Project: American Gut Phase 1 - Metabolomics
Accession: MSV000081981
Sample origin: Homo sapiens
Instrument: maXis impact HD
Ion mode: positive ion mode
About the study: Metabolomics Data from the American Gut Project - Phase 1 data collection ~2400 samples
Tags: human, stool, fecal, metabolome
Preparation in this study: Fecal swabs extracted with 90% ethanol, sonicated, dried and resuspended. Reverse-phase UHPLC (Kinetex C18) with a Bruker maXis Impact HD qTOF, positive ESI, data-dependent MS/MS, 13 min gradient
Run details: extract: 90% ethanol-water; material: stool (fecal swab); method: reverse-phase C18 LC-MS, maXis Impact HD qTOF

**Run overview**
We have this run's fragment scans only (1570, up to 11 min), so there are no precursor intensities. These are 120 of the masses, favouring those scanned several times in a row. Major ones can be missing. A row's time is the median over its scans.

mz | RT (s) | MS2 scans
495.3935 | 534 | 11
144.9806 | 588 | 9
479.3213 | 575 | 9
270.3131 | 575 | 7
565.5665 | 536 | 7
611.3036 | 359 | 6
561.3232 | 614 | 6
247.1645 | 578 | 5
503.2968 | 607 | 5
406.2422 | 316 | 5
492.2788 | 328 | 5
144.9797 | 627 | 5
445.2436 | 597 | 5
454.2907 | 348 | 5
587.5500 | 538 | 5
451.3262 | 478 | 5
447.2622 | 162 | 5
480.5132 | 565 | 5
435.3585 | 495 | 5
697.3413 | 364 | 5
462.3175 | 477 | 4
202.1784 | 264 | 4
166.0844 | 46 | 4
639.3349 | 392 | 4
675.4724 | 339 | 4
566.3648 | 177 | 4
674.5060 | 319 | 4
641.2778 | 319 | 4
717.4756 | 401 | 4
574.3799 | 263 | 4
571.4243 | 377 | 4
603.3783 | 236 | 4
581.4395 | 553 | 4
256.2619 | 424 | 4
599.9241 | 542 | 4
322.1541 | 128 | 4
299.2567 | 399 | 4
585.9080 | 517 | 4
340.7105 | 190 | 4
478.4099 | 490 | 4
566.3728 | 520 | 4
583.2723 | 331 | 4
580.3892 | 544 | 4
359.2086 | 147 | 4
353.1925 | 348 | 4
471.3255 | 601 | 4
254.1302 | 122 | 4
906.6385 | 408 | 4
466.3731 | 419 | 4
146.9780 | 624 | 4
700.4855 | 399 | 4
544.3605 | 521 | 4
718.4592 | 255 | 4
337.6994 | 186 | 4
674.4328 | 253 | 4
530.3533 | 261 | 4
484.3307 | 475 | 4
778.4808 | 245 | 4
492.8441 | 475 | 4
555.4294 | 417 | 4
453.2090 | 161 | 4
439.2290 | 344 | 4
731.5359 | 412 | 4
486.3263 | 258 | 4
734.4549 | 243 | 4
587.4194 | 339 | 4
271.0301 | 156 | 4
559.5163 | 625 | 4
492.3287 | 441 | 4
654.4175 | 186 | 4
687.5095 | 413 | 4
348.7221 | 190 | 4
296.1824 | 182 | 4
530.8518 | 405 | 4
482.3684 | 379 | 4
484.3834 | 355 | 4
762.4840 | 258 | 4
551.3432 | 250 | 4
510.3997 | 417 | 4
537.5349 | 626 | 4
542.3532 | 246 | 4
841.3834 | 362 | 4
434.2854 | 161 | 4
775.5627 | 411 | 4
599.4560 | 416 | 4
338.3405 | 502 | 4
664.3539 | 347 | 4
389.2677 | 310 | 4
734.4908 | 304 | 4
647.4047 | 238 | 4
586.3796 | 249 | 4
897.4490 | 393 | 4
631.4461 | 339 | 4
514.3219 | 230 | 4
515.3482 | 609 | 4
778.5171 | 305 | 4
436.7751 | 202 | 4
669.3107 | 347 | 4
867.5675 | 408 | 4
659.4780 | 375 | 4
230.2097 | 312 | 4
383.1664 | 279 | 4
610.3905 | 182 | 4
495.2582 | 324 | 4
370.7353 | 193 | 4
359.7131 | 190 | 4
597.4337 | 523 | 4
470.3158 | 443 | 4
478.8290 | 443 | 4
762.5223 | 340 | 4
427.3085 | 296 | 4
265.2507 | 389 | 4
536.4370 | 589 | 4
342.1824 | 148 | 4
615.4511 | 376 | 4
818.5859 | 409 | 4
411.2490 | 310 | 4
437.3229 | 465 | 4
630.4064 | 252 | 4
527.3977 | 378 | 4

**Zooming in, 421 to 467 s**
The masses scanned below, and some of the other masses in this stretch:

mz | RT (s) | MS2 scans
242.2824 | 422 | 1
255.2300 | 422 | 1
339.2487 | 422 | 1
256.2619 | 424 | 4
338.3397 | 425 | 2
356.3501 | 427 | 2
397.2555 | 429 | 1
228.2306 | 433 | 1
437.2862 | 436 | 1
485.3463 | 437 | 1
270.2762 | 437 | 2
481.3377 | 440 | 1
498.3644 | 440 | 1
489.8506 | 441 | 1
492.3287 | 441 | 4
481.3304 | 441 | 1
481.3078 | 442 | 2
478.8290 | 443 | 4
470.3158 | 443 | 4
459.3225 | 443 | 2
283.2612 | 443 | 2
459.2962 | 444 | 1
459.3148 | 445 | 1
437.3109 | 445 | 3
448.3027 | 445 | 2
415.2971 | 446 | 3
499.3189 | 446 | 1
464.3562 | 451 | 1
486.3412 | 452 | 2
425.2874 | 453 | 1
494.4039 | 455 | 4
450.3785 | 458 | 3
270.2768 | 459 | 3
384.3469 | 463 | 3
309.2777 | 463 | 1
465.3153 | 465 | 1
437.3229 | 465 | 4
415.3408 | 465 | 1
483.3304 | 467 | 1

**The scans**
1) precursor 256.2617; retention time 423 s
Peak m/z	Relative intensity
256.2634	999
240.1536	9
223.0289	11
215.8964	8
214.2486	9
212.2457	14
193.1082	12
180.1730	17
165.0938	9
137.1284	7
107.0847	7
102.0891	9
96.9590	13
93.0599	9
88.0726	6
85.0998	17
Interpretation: Tentative composition C16H34NO+. A better scan would help confirm this.

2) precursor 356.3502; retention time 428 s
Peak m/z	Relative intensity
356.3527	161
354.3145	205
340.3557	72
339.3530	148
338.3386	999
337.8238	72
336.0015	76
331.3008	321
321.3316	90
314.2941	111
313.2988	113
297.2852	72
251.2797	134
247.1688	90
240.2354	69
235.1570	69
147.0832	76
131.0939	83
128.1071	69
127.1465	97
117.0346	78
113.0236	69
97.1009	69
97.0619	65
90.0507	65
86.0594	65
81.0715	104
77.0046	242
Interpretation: Ion formula C22H46NO2+; adduct and structure open. A better scan would help confirm this.

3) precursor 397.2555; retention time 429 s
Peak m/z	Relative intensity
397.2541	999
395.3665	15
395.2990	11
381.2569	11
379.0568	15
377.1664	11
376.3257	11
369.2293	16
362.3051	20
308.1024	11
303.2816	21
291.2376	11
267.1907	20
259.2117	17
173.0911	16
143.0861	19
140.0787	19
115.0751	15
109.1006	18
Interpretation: Tentative composition C20H38NaO6+. This ion alone may not settle the call.

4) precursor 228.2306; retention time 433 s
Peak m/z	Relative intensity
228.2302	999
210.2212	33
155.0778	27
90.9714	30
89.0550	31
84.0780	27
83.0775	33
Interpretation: Tentative composition C14H30NO+. A better scan would help confirm this.

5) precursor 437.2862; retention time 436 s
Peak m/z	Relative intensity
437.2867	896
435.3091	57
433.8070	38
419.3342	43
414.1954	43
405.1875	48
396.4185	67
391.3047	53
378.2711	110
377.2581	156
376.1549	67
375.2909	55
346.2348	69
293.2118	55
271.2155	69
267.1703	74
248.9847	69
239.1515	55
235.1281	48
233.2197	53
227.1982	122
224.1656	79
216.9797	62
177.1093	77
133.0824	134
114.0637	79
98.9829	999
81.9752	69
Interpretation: Tentative composition C23H42NaO6+. A better scan would help confirm this.

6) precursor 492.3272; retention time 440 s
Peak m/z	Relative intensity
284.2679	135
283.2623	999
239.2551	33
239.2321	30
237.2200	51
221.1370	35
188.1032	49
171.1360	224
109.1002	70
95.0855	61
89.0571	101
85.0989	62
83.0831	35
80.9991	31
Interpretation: Fragments with one fitting formula: 109.1002 C8H13+, 95.0855 C7H11+.

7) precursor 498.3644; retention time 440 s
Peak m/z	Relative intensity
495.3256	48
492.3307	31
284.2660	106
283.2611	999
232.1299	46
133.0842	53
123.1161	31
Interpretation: Tentative composition C24H52NO9+. This spectrum alone may not be enough to confirm it. Much of the strong signal is not assigned to this ion.

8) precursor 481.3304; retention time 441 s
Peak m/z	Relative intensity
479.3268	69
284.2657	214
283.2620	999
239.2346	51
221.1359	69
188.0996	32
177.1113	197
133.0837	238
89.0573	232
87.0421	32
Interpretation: Tentative composition C29H46NaO4+. This ion alone may not settle the call. (p = 0.59).
Peak assignments:
  283.2620 = C18H35O2+

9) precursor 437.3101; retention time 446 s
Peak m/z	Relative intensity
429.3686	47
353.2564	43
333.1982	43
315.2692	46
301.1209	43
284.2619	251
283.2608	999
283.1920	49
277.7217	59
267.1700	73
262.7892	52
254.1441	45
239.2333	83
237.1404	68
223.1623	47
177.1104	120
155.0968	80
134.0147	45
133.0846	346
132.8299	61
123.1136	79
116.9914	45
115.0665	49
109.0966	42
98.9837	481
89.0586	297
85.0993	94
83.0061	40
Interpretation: Tentative composition C22H45O8+. A better scan would help confirm this.

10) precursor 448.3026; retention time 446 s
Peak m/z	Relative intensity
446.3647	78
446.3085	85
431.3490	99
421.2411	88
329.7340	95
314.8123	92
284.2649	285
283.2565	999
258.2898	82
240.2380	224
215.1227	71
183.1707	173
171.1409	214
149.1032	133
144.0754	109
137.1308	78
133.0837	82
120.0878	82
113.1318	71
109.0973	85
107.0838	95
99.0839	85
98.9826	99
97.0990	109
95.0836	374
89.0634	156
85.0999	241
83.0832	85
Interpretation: Tentative composition C26H42NO5+. A better scan would help confirm this. Much of the strong signal is not assigned to this ion.

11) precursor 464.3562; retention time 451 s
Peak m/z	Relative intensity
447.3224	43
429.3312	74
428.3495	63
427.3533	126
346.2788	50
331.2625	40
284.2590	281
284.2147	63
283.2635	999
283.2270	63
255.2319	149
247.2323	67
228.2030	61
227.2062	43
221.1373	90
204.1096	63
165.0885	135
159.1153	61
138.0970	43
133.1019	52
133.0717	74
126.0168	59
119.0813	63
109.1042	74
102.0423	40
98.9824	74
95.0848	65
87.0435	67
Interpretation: Tentative composition C24H50NO7+. A better scan would help confirm this. (p = 0.79).
Peak assignments:
  331.2625 = C22H35O2+
  284.2590 = C17H34NO2+
  283.2635 = C18H35O2+
  255.2319 = C16H31O2+
  133.1019 = C10H13+
  95.0848 = C7H11+
  87.0435 = C4H7O2+

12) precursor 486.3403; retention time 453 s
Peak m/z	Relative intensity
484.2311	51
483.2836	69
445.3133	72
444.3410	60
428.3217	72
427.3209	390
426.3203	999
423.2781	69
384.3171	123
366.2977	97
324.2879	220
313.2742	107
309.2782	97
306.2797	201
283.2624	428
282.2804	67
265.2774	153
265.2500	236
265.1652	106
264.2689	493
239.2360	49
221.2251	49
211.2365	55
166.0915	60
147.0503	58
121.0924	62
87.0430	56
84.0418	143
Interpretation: Likely formula C26H47NO7 ([M+H]+, ion C26H48NO7+). A better scan would help confirm this. (p = 0.75).
Peak assignments:
  445.3133 = C24H45O7+
  426.3203 = C24H44NO5+
  366.2977 = C22H40NO3+
  324.2879 = C20H38NO2+
  313.2742 = C19H37O3+
  309.2782 = C20H37O2+
  306.2797 = C20H36NO+
  283.2624 = C18H35O2+
  282.2804 = C18H36NO+
  265.1652 = C12H25O6+
  264.2689 = C18H34N+
  239.2360 = C16H31O+
  221.2251 = C16H29+
  87.0430 = C4H7O2+
Chance of each structure for C26H47NO7 [M+H]+:
  [(2S,3S,4R)-2-acetamido-3,4-diacetyloxyoctadecyl] acetate, CCCCCCCCCCCCCCC(OC(C)=O)C(OC(C)=O)C(COC(C)=O)NC(C)=O (31%)
  [(2R,3R,6S)-2-acetamido-3,6-diacetyloxyoctadecyl] acetate, CCCCCCCCCCCCC(CCC(OC(C)=O)C(COC(C)=O)NC(C)=O)OC(C)=O (3%)
  none of these (66%)

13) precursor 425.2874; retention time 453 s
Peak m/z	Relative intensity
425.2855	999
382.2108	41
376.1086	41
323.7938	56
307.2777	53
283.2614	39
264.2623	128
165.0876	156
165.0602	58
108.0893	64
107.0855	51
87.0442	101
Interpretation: Tentative composition C22H42NaO6+. A better scan would help confirm this.

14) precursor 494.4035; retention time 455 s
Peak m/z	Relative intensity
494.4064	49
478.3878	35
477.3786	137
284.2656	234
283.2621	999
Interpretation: Ion formula C26H56NO7+; adduct and structure open. Much of the strong signal is not assigned to this ion.

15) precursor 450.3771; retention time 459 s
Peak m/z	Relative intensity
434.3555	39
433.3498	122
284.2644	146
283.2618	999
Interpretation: Ion formula C24H52NO6+; adduct and structure open. Much of the strong signal is not assigned to this ion.

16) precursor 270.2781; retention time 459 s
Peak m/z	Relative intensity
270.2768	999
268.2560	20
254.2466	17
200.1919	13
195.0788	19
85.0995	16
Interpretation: Ion formula C17H36NO+; adduct and structure open. A better scan would help confirm this.

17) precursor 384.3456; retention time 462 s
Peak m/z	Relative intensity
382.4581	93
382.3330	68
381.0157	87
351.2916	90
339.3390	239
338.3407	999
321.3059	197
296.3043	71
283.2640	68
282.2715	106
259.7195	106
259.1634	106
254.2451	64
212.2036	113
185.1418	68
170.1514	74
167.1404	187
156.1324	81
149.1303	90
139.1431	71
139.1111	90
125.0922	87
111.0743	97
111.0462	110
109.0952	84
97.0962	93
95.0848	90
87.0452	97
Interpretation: Tentative composition C23H46NO3+.

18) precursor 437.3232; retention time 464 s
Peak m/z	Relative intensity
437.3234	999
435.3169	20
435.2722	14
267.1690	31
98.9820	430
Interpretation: Tentative composition C24H46NaO5+. This ion alone may not settle the call.

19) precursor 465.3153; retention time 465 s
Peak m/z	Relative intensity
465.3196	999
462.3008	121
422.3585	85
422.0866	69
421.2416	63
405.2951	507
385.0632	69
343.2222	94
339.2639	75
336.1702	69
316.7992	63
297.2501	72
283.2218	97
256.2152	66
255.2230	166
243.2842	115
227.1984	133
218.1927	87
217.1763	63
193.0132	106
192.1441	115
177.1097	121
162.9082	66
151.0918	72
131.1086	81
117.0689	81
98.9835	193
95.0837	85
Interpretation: Tentative composition C25H46NaO6+. A better scan would help confirm this.

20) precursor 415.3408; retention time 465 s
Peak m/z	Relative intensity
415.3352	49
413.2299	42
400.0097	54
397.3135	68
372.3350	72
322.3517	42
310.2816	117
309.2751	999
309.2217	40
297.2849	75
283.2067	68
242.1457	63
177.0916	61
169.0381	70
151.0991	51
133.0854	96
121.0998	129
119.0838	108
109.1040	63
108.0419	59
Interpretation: Ion formula C24H47O5+; adduct and structure open. A better scan would help confirm this. Much of the strong signal is not assigned to this ion.

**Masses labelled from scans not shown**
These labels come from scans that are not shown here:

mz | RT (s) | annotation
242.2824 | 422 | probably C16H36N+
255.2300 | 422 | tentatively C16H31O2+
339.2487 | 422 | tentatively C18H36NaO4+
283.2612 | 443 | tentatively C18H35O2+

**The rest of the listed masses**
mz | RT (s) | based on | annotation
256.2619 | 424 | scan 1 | tentatively C16H34NO+
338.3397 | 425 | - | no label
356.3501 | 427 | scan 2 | probably C22H46NO2+
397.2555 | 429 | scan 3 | tentatively C20H38NaO6+
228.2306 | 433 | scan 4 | tentatively C14H30NO+
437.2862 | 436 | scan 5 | tentatively C23H42NaO6+
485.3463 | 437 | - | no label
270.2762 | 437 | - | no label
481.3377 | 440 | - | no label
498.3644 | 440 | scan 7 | tentatively C24H52NO9+ (the spectrum may be mixed)
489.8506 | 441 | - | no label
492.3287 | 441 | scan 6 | no label
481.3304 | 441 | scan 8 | tentatively C29H46NaO4+
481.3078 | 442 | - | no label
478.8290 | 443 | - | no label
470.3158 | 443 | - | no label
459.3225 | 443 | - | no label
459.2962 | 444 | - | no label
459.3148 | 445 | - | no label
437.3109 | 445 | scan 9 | tentatively C22H45O8+
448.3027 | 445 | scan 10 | tentatively C26H42NO5+ (the spectrum may be mixed)
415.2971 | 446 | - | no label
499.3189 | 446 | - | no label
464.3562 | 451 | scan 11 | tentatively C24H50NO7+
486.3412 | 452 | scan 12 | probably C26H47NO7 [M+H]+
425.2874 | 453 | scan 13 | tentatively C22H42NaO6+
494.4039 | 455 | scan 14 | probably C26H56NO7+ (the spectrum may be mixed)
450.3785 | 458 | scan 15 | probably C24H52NO6+ (the spectrum may be mixed)
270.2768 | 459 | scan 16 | probably C17H36NO+
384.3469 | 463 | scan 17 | tentatively C23H46NO3+
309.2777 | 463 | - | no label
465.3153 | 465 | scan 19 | tentatively C25H46NaO6+
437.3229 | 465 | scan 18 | tentatively C24H46NaO5+
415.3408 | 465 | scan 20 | probably C24H47O5+ (the spectrum may be mixed)
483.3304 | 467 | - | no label